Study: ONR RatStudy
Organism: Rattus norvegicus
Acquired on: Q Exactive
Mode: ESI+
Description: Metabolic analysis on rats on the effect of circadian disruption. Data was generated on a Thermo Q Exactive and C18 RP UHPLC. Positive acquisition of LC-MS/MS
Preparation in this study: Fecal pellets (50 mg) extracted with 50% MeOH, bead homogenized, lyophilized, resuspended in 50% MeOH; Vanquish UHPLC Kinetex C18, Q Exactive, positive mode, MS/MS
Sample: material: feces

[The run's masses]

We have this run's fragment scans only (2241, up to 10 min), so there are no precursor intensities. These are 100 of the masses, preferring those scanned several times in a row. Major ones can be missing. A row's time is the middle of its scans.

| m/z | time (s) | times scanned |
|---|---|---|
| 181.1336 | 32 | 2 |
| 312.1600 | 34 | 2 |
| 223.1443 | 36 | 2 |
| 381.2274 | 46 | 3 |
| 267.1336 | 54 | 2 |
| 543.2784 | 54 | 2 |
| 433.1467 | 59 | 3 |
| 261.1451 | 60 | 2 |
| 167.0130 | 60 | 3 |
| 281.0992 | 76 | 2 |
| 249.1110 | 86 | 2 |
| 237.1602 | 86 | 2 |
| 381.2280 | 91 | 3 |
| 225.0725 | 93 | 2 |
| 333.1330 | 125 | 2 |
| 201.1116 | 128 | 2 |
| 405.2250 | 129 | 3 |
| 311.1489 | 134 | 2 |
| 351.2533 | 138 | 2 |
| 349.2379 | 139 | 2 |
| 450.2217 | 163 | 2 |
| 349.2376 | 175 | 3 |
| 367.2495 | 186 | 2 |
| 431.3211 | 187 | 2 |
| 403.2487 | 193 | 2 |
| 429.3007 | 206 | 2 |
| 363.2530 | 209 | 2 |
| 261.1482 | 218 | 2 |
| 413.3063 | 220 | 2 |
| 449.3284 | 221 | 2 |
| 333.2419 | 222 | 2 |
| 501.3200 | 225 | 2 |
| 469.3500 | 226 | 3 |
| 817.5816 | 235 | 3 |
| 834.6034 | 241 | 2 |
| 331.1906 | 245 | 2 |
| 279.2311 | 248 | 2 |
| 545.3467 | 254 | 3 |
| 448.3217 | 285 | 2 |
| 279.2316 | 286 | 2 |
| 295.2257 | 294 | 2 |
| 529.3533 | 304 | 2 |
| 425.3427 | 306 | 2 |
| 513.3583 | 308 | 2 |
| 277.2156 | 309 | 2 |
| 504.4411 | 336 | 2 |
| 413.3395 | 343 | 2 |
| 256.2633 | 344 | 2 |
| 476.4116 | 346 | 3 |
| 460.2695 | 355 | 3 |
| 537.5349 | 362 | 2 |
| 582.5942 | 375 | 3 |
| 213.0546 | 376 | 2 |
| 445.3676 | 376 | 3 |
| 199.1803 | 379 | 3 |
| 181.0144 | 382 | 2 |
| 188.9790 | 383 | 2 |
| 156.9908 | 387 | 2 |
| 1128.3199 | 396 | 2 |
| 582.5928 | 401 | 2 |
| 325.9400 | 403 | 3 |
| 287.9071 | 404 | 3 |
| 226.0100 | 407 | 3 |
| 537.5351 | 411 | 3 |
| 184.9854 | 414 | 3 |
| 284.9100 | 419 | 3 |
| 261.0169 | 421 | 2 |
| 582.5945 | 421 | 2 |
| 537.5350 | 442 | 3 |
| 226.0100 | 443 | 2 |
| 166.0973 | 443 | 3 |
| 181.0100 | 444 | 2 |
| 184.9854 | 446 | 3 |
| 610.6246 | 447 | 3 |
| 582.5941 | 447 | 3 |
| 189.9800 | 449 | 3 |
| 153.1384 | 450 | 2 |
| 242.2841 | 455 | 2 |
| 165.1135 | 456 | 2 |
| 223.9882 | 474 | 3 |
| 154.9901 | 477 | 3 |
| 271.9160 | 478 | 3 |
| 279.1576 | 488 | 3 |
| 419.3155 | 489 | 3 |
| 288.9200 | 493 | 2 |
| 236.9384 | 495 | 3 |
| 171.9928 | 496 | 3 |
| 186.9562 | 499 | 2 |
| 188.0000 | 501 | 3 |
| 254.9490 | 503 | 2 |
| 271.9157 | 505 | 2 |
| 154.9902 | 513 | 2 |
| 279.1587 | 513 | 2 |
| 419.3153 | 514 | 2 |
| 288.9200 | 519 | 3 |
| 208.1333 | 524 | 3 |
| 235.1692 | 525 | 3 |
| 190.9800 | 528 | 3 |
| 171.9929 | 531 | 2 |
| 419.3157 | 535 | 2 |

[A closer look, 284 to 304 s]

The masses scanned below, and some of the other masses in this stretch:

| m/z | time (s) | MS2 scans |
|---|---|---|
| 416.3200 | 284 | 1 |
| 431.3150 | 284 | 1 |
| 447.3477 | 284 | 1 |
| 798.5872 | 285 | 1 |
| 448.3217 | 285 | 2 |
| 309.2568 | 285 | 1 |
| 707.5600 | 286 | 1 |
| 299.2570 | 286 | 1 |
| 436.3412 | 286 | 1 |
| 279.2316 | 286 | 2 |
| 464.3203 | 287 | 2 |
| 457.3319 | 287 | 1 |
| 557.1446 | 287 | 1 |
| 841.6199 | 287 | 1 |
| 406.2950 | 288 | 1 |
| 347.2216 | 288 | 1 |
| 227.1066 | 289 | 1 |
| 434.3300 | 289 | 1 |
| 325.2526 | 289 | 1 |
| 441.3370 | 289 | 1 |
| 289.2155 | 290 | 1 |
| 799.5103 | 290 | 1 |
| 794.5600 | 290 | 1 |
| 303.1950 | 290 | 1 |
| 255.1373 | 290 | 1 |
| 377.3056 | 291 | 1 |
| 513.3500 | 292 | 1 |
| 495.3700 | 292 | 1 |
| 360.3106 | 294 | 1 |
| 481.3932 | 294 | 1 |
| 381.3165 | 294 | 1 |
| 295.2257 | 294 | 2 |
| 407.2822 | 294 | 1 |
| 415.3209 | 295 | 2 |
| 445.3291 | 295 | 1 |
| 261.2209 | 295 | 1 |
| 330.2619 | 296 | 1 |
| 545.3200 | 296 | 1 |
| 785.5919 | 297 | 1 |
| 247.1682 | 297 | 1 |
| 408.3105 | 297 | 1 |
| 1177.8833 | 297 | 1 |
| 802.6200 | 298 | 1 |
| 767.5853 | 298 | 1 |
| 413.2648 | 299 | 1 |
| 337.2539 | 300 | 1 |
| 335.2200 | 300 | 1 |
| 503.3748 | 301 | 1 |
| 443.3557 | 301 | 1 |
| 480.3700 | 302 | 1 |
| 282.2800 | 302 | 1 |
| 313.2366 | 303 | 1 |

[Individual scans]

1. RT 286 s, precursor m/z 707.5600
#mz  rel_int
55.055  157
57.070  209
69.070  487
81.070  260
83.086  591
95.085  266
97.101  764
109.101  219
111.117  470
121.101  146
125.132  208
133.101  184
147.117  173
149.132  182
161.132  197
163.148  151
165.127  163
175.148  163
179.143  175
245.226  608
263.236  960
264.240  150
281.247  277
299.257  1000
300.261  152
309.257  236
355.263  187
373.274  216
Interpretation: Low-mass fragments fit 163.148 C12H19+, 161.132 C12H17+, 149.132 C11H17+, 147.117 C11H15+, 133.101 C10H13+, 125.132 C9H17+, 111.117 C8H15+, 109.101 C8H13+, 97.101 C7H13+, 95.085 C7H11+, 83.086 C6H11+, 81.070 C6H9+, 69.070 C5H9+, 57.070 C4H9+, 55.055 C4H7+. Tentative formulas, best first: C46H75O5+, score 0.37. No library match.

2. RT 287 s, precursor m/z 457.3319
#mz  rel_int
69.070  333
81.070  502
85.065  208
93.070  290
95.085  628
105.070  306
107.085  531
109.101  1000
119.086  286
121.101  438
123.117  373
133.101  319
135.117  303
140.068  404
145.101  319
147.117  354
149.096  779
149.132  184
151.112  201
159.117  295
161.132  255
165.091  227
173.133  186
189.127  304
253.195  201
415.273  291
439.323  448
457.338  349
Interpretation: Best ion formula, uncertain: C29H45O4+. This scan alone may not settle the call. (p = 0.53).
Peak assignments: 69.070: C5H9+; 81.070: C6H9+; 85.065: C5H9O+; 93.070: C7H9+; 95.085: C7H11+; 105.070: C8H9+; 107.085: C8H11+; 109.101: C8H13+; 119.086: C9H11+; 123.117: C9H15+; 133.101: C10H13+; 135.117: C10H15+; 145.101: C11H13+; 147.117: C11H15+; 149.096: C10H13O+; 149.132: C11H17+; 151.112: C10H15O+; 159.117: C12H15+; 161.132: C12H17+; 165.091: C10H13O2+; 173.133: C13H17+; 189.127: C13H17O+; 253.195: C19H25+; 439.323: C29H43O3+ loss of H2O

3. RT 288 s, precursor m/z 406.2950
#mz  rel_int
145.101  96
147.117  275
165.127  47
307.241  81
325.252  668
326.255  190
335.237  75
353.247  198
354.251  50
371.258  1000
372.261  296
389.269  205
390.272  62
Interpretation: Ion C24H40NO4+, likely [M+NH4]+ of C24H36O4; structure open. (p = 0.98). Likely class: Steroids and steroid derivatives.
Candidates for C24H36O4 [M+NH4]+, with the chance of each: 3,12-Diketocholanic acid, CC(CCC(=O)O)C1CCC2C3CCC4CC(=O)CCC4(C)C3CC(=O)C12C, p=45%; 3,7-Diketocholanic acid, CC(CCC(=O)O)C1CCC2C3C(=O)CC4CC(=O)CCC4(C)C3CCC12C, p=7%; something else, p=48%
Peak assignments: 145.101: C11H13+; 147.117: C11H15+; 165.127: C11H17O+; 307.241: C23H31+; 325.252: C23H33O+; 335.237: C24H31O+; 353.247: C24H33O2+ loss of 2 H2O + NH3; 371.258: C24H35O3+ loss of H2O + NH3; 389.269: C24H37O4+ loss of NH3

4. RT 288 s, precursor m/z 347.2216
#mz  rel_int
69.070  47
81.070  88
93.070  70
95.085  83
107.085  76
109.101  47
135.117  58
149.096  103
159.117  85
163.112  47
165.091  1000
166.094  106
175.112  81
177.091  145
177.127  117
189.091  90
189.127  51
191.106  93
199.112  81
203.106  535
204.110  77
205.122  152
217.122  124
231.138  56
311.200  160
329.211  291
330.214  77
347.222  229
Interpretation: Ion C21H31O4+, likely [M+H]+ of C21H30O4; structure open. (p = 0.96).
Candidates for C21H30O4 [M+H]+, with the chance of each: Cc1c(C)c2c(c(C)c1O)C=CC(C)(CCCC(C)CCC(=O)O)O2 (in silico), p=13%; something else, p=87%
Peak assignments: 69.070: C5H9+; 81.070: C6H9+; 93.070: C7H9+; 95.085: C7H11+; 107.085: C8H11+; 109.101: C8H13+; 135.117: C10H15+; 149.096: C10H13O+ loss of C11H18O3; 159.117: C12H15+ loss of C9H16O4; 163.112: C11H15O+ loss of C10H16O3; 165.091: C10H13O2+ loss of C11H18O2; 175.112: C12H15O+ loss of C9H16O3; 177.091: C11H13O2+ loss of C10H18O2; 177.127: C12H17O+ loss of C9H14O3; 189.091: C12H13O2+ loss of C9H18O2; 189.127: C13H17O+ loss of C8H14O3; 191.106: C12H15O2+ loss of C9H16O2; 199.112: C14H15O+ loss of C7H16O3; 203.106: C13H15O2+ loss of C8H16O2; 205.122: C13H17O2+ loss of C8H14O2; 217.122: C14H17O2+ loss of C7H14O2; 231.138: C15H19O2+ loss of C6H12O2; 311.200: C21H27O2+ loss of 2 H2O; 329.211: C21H29O3+ loss of H2O; 347.222: C21H31O4+ precursor

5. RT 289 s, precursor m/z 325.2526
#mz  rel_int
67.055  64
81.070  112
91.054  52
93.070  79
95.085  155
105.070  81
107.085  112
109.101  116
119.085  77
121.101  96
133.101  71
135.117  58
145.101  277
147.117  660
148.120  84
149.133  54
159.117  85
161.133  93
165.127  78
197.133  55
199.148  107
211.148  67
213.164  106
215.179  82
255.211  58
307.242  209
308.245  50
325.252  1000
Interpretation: Composition C23H33O+; not identified further. (p = 0.99).
Peak assignments: 67.055: C5H7+; 81.070: C6H9+; 91.054: C7H7+; 93.070: C7H9+; 95.085: C7H11+; 105.070: C8H9+; 107.085: C8H11+; 109.101: C8H13+; 119.085: C9H11+; 133.101: C10H13+ loss of C13H20O; 135.117: C10H15+ loss of C13H18O; 145.101: C11H13+ loss of C12H20O; 147.117: C11H15+ loss of C12H18O; 149.133: C11H17+ loss of C12H16O; 159.117: C12H15+ loss of C11H18O; 161.133: C12H17+ loss of C11H16O; 165.127: C11H17O+ loss of C12H16; 197.133: C15H17+ loss of C8H16O; 199.148: C15H19+ loss of C8H14O; 211.148: C16H19+ loss of C7H14O; 213.164: C16H21+ loss of C7H12O; 215.179: C16H23+ loss of C7H10O; 255.211: C19H27+ loss of C4H6O; 307.242: C23H31+ loss of H2O; 325.252: C23H33O+ precursor

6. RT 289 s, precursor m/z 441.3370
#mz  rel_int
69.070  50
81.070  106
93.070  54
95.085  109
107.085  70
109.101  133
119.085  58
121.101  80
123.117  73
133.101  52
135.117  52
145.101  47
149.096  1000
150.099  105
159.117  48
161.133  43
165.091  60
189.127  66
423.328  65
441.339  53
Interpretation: Composition C29H45O3+; not identified further. (p = 1.00).
Peak assignments: 69.070: C5H9+; 81.070: C6H9+; 93.070: C7H9+; 95.085: C7H11+; 107.085: C8H11+; 109.101: C8H13+; 119.085: C9H11+; 123.117: C9H15+; 133.101: C10H13+; 135.117: C10H15+; 145.101: C11H13+; 149.096: C10H13O+; 159.117: C12H15+; 161.133: C12H17+; 165.091: C10H13O2+; 189.127: C13H17O+; 423.328: C29H43O2+ loss of H2O; 441.339: C29H45O3+ precursor

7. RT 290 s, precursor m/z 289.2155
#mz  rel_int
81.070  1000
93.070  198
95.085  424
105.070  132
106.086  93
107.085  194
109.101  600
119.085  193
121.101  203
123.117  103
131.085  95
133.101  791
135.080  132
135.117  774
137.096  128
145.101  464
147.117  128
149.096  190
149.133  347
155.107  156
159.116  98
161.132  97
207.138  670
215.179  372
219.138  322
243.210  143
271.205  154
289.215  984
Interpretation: Composition C19H29O2+; not identified further. (p = 1.00).
Peak assignments: 81.070: C6H9+; 93.070: C7H9+ loss of C12H20O2; 95.085: C7H11+ loss of C12H18O2; 105.070: C8H9+ loss of C11H20O2; 107.085: C8H11+ loss of C11H18O2; 109.101: C8H13+ loss of C11H16O2; 119.085: C9H11+ loss of C10H18O2; 123.117: C9H15+ loss of C10H14O2; 131.085: C10H11+ loss of C9H18O2; 133.101: C10H13+ loss of C9H16O2; 135.080: C9H11O+ loss of C10H18O; 135.117: C10H15+ loss of C9H14O2; 137.096: C9H13O+ loss of C10H16O; 145.101: C11H13+ loss of C8H16O2; 147.117: C11H15+ loss of C8H14O2; 149.096: C10H13O+ loss of C9H16O; 149.133: C11H17+ loss of C8H12O2; 155.107: C9H15O2+ loss of C10H14; 159.116: C12H15+ loss of C7H14O2; 161.132: C12H17+ loss of C7H12O2; 207.138: C13H19O2+ loss of C6H10; 215.179: C16H23+ loss of C3H6O2; 219.138: C14H19O2+ loss of C5H10; 243.210: C18H27+ loss of CH2O2; 271.205: C19H27O+ loss of H2O; 289.215: C19H29O2+ precursor

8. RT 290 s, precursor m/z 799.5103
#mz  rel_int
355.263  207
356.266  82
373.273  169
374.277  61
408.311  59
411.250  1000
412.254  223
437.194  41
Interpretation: Elutes with scan 3, and together they fit one molecule, C24H36O4, as [M+NH4]+ there and [2M+Na]+ here. So this ion is probably C48H72NaO8+.
Peak assignments: 355.263: C24H35O2+; 411.250: C24H36NaO4+

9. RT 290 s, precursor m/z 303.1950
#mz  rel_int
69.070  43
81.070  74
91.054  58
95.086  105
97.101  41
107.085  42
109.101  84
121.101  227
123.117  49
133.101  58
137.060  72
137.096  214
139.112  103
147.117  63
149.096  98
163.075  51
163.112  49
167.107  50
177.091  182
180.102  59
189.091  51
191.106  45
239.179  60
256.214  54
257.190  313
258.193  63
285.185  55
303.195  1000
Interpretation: Composition C19H27O3+; not identified further. (p = 1.00). Likely class: Prenol lipids.
Peak assignments: 69.070: C5H9+; 81.070: C6H9+; 91.054: C7H7+; 95.086: C7H11+; 97.101: C7H13+; 107.085: C8H11+ loss of C11H16O3; 109.101: C8H13+ loss of C11H14O3; 123.117: C9H15+ loss of C10H12O3; 133.101: C10H13+ loss of C9H14O3; 137.060: C8H9O2+ loss of C11H18O; 137.096: C9H13O+ loss of C10H14O2; 139.112: C9H15O+ loss of C10H12O2; 147.117: C11H15+ loss of C8H12O3; 149.096: C10H13O+ loss of C9H14O2; 163.075: C10H11O2+ loss of C9H16O; 163.112: C11H15O+ loss of C8H12O2; 167.107: C10H15O2+ loss of C9H12O; 177.091: C11H13O2+ loss of C8H14O; 189.091: C12H13O2+ loss of C7H14O; 191.106: C12H15O2+ loss of C7H12O; 239.179: C18H23+ loss of CH2O2 + H2O; 257.190: C18H25O+ loss of CH2O2; 285.185: C19H25O2+ loss of H2O; 303.195: C19H27O3+ precursor

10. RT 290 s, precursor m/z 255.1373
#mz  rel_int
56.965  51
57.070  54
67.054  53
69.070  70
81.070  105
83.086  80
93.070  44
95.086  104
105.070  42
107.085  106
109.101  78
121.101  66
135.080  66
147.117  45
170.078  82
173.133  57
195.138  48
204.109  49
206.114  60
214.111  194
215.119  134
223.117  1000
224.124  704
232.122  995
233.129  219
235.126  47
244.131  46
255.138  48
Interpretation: Low-mass fragments fit 173.133 C13H17+, 109.101 C8H13+, 107.085 C8H11+, 95.086 C7H11+, 83.086 C6H11+, 81.070 C6H9+, 69.070 C5H9+, 67.054 C5H7+, 57.070 C4H9+. No formula scored well. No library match.

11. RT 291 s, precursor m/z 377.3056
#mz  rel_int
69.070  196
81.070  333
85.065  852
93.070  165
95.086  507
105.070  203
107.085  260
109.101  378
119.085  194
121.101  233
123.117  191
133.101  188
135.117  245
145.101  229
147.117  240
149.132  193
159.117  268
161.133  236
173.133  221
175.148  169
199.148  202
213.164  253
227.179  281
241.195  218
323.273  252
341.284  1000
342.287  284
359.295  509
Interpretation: Composition C24H41O3+; not identified further. (p = 1.00). Likely class: Steroids and steroid derivatives.
Peak assignments: 69.070: C5H9+; 81.070: C6H9+; 85.065: C5H9O+; 93.070: C7H9+; 95.086: C7H11+; 105.070: C8H9+; 107.085: C8H11+; 109.101: C8H13+; 119.085: C9H11+; 123.117: C9H15+; 133.101: C10H13+; 135.117: C10H15+; 145.101: C11H13+; 147.117: C11H15+; 149.132: C11H17+; 159.117: C12H15+; 161.133: C12H17+; 173.133: C13H17+; 175.148: C13H19+; 199.148: C15H19+; 323.273: C24H35+ loss of 3 H2O; 341.284: C24H37O+ loss of 2 H2O; 359.295: C24H39O2+ loss of H2O

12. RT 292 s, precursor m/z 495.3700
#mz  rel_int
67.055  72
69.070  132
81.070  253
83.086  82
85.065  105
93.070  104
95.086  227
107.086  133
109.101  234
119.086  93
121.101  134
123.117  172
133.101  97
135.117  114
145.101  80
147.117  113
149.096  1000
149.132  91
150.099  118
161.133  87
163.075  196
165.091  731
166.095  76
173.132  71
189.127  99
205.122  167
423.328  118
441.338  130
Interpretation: Ion C29H51O6+, likely [M+H]+ of C29H50O6; structure open. (p = 0.93). Likely class: Prenol lipids.
Peak assignments: 67.055: C5H7+; 69.070: C5H9+; 81.070: C6H9+; 83.086: C6H11+; 85.065: C5H9O+; 93.070: C7H9+; 95.086: C7H11+; 107.086: C8H11+; 109.101: C8H13+; 119.086: C9H11+; 123.117: C9H15+; 133.101: C10H13+; 135.117: C10H15+; 145.101: C11H13+; 147.117: C11H15+; 149.096: C10H13O+; 149.132: C11H17+; 161.133: C12H17+; 163.075: C10H11O2+; 165.091: C10H13O2+; 173.132: C13H17+; 189.127: C13H17O+; 205.122: C13H17O2+; 423.328: C29H43O2+; 441.338: C29H45O3+ loss of 3 H2O

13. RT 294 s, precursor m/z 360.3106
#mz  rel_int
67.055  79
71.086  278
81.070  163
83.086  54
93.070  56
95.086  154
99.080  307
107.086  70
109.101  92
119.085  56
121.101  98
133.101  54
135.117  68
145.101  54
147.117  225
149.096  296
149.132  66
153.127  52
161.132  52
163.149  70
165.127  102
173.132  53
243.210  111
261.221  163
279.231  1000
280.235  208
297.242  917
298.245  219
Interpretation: Ion C20H42NO4+, likely [M+NH4]+ of C20H38O4; structure open. (p = 0.90). Likely class: Fatty Acyls.
Peak assignments: 67.055: C5H7+; 71.086: C5H11+; 81.070: C6H9+; 83.086: C6H11+; 93.070: C7H9+; 95.086: C7H11+; 99.080: C6H11O+; 107.086: C8H11+; 109.101: C8H13+; 119.085: C9H11+; 133.101: C10H13+; 135.117: C10H15+; 145.101: C11H13+; 147.117: C11H15+; 149.096: C10H13O+; 149.132: C11H17+; 153.127: C10H17O+; 161.132: C12H17+; 163.149: C12H19+; 165.127: C11H17O+; 173.132: C13H17+; 243.210: C18H27+; 261.221: C18H29O+; 279.231: C18H31O2+; 297.242: C18H33O3+

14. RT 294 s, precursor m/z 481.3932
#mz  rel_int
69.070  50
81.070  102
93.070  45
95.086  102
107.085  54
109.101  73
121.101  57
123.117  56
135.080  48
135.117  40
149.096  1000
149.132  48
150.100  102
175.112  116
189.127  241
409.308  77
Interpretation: Low-mass fragments fit 123.117 C9H15+, 109.101 C8H13+, 107.085 C8H11+, 95.086 C7H11+, 81.070 C6H9+. No formula scored well. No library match.

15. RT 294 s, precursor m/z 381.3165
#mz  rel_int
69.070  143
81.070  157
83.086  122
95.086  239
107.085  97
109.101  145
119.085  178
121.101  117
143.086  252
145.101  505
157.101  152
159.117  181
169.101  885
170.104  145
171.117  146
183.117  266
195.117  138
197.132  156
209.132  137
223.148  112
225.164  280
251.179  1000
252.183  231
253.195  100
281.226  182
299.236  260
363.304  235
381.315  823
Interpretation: Composition C27H41O+; not identified further. (p = 0.99).
Peak assignments: 69.070: C5H9+; 81.070: C6H9+; 83.086: C6H11+; 95.086: C7H11+; 107.085: C8H11+; 109.101: C8H13+; 119.085: C9H11+; 143.086: C11H11+; 145.101: C11H13+; 157.101: C12H13+; 159.117: C12H15+; 169.101: C13H13+; 171.117: C13H15+; 183.117: C14H15+ loss of C13H26O; 195.117: C15H15+ loss of C12H26O; 197.132: C15H17+ loss of C12H24O; 209.132: C16H17+ loss of C11H24O; 223.148: C17H19+ loss of C10H22O; 225.164: C17H21+ loss of C10H20O; 251.179: C19H23+ loss of C8H18O; 253.195: C19H25+ loss of C8H16O; 281.226: C21H29+ loss of C6H12O; 299.236: C21H31O+ loss of C6H10; 363.304: C27H39+ loss of H2O; 381.315: C27H41O+ precursor

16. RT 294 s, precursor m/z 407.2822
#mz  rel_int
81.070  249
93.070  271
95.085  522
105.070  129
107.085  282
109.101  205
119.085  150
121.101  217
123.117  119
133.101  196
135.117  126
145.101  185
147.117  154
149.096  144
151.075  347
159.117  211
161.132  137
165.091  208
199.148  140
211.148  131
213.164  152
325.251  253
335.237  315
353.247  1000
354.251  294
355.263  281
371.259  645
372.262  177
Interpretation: Ion C24H39O5+, likely [M+H]+ of C24H38O5; structure open. (p = 0.94). Likely class: Steroids and steroid derivatives.
Peak assignments: 81.070: C6H9+; 93.070: C7H9+; 95.085: C7H11+; 105.070: C8H9+; 107.085: C8H11+; 109.101: C8H13+; 119.085: C9H11+; 123.117: C9H15+; 133.101: C10H13+; 135.117: C10H15+; 145.101: C11H13+; 147.117: C11H15+; 149.096: C10H13O+; 151.075: C9H11O2+; 159.117: C12H15+; 161.132: C12H17+; 165.091: C10H13O2+; 199.148: C15H19+; 211.148: C16H19+; 213.164: C16H21+ loss of C8H18O5; 325.251: C23H33O+; 335.237: C24H31O+; 353.247: C24H33O2+ loss of 3 H2O; 371.259: C24H35O3+ loss of 2 H2O

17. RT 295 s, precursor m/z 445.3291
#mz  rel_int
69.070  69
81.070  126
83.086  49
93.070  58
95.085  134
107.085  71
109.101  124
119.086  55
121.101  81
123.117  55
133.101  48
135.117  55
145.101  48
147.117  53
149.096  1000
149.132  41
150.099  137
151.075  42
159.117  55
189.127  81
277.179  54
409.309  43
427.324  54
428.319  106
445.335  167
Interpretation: Composition C28H45O4+; not identified further. (p = 0.99).
Peak assignments: 69.070: C5H9+; 81.070: C6H9+; 83.086: C6H11+; 93.070: C7H9+; 95.085: C7H11+; 107.085: C8H11+; 109.101: C8H13+; 119.086: C9H11+; 123.117: C9H15+; 133.101: C10H13+; 135.117: C10H15+; 145.101: C11H13+; 147.117: C11H15+; 149.096: C10H13O+; 149.132: C11H17+; 151.075: C9H11O2+; 159.117: C12H15+; 189.127: C13H17O+; 277.179: C17H25O3+ loss of C11H20O; 409.309: C28H41O2+ loss of 2 H2O; 445.335: C28H45O4+ precursor

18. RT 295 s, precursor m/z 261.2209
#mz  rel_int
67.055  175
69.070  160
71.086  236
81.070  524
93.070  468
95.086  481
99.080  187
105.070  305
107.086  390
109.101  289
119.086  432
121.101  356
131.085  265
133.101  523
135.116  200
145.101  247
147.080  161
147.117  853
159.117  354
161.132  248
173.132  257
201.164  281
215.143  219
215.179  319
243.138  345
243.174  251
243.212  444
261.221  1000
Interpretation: Composition C18H29O+; not identified further. (p = 1.00).
Peak assignments: 67.055: C5H7+ loss of C13H22O; 69.070: C5H9+ loss of C13H20O; 71.086: C5H11+ loss of C13H18O; 81.070: C6H9+ loss of C12H20O; 93.070: C7H9+ loss of C11H20O; 95.086: C7H11+ loss of C11H18O; 99.080: C6H11O+ loss of C12H18; 105.070: C8H9+ loss of C10H20O; 107.086: C8H11+ loss of C10H18O; 109.101: C8H13+ loss of C10H16O; 119.086: C9H11+ loss of C9H18O; 131.085: C10H11+ loss of C8H18O; 133.101: C10H13+ loss of C8H16O; 135.116: C10H15+ loss of C8H14O; 145.101: C11H13+ loss of C7H16O; 147.080: C10H11O+ loss of C8H18; 147.117: C11H15+ loss of C7H14O; 159.117: C12H15+ loss of C6H14O; 161.132: C12H17+ loss of C6H12O; 173.132: C13H17+ loss of C5H12O; 201.164: C15H21+ loss of C3H8O; 215.179: C16H23+ loss of C2H6O; 243.212: C18H27+ loss of H2O; 261.221: C18H29O+ precursor

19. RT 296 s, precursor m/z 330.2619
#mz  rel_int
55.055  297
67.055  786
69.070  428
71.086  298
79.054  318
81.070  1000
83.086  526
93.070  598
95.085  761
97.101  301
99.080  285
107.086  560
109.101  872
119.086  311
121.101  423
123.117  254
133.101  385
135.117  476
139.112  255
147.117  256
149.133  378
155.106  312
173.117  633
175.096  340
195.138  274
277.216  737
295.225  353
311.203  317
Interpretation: Best ion formula, uncertain: C18H36NO4+. This scan alone may not settle the call. (p = 0.77).
Peak assignments: 55.055: C4H7+; 67.055: C5H7+; 69.070: C5H9+; 71.086: C5H11+; 79.054: C6H7+; 81.070: C6H9+; 83.086: C6H11+; 93.070: C7H9+; 95.085: C7H11+; 97.101: C7H13+; 99.080: C6H11O+; 107.086: C8H11+; 109.101: C8H13+; 119.086: C9H11+; 123.117: C9H15+; 133.101: C10H13+; 135.117: C10H15+; 139.112: C9H15O+ loss of C9H21NO3; 147.117: C11H15+; 149.133: C11H17+; 155.106: C9H15O2+ loss of C9H21NO2; 173.117: C9H17O3+ loss of C9H19NO; 175.096: C8H15O4+ loss of C10H21N; 277.216: C18H29O2+ loss of 2 H2O + NH3; 295.225: C18H31O3+ loss of H2O + NH3

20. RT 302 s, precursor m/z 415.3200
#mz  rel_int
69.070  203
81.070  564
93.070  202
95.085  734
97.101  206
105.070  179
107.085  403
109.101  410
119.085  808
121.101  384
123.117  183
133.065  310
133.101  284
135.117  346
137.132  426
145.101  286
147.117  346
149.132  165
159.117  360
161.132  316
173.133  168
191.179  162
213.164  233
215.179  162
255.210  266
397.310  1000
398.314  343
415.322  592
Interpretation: Composition C27H43O3+; not identified further. (p = 1.00). Likely class: Steroids and steroid derivatives.
Peak assignments: 69.070: C5H9+; 81.070: C6H9+; 93.070: C7H9+; 95.085: C7H11+; 97.101: C7H13+; 105.070: C8H9+; 107.085: C8H11+; 109.101: C8H13+; 119.085: C9H11+; 123.117: C9H15+; 133.065: C9H9O+; 133.101: C10H13+; 135.117: C10H15+; 137.132: C10H17+; 145.101: C11H13+; 147.117: C11H15+; 149.132: C11H17+; 159.117: C12H15+; 161.132: C12H17+; 173.133: C13H17+; 191.179: C14H23+; 213.164: C16H21+; 215.179: C16H23+; 255.210: C19H27+ loss of C8H16O3; 397.310: C27H41O2+ loss of H2O; 415.322: C27H43O3+ precursor

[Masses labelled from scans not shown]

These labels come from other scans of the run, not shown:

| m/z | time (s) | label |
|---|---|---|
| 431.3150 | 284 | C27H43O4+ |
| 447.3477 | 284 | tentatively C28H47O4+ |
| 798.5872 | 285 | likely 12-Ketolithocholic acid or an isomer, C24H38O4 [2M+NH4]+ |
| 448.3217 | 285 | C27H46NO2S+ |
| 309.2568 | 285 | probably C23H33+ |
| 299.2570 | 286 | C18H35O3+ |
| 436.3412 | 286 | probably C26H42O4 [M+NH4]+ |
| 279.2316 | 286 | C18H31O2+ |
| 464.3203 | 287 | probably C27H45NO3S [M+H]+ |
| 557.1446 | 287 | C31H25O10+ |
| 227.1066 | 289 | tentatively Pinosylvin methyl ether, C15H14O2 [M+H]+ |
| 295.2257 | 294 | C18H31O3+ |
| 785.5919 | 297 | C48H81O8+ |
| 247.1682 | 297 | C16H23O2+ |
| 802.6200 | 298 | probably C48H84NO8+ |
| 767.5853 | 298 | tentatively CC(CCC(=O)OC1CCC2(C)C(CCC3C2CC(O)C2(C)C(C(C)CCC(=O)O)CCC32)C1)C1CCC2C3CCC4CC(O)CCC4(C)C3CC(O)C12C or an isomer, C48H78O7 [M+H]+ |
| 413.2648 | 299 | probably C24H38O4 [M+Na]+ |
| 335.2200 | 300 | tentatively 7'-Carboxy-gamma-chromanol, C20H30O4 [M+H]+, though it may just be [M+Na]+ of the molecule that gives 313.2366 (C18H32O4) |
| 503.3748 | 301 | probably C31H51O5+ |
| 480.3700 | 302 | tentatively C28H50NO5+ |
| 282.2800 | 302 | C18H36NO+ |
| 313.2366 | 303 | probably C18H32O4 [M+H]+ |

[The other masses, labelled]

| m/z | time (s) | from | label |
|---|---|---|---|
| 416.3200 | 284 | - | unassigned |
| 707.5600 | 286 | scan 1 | unassigned |
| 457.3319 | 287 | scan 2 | tentatively C29H45O4+ |
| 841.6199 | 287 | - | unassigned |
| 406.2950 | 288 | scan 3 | probably C24H36O4 [M+NH4]+ |
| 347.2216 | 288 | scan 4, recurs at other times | probably C21H30O4 [M+H]+ (perhaps background, or a peak's tail) |
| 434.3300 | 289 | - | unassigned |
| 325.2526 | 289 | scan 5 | C23H33O+ |
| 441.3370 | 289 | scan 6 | C29H45O3+ |
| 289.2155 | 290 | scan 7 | C19H29O2+ |
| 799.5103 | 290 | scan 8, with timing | probably [2M+Na]+ of the molecule that gives 406.2950 (C24H36O4) |
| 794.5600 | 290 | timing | probably [2M+NH4]+ of the molecule that gives 406.2950 (C24H36O4) |
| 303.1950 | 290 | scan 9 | C19H27O3+ |
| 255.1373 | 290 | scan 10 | unassigned |
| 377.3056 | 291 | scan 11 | C24H41O3+ |
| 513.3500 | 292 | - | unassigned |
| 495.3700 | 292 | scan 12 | probably C29H50O6 [M+H]+ |
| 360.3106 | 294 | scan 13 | probably C20H38O4 [M+NH4]+ |
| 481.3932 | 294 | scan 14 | unassigned |
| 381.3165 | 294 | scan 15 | C27H41O+ |
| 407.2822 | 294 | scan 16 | probably C24H38O5 [M+H]+ |
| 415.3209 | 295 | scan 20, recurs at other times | C27H43O3+ (perhaps background, or a peak's tail) |
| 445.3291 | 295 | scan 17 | C28H45O4+ |
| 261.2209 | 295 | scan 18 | C18H29O+ |
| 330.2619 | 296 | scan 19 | tentatively C18H36NO4+ |
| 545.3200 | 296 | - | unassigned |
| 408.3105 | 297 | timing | probably [M+NH4]+ of the molecule that gives 413.2648 (C24H38O4) |
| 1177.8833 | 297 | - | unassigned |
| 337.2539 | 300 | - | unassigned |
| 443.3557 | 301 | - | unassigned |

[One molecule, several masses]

- At 288 s, 3 masses probably come from one molecule, C24H36O4: 406.2950 [M+NH4]+, 799.5103 [2M+Na]+ and 794.5600 [2M+NH4]+.
- At 299 s, 2 masses probably come from one molecule, C24H38O4: 413.2648 [M+Na]+ and 408.3105 [M+NH4]+.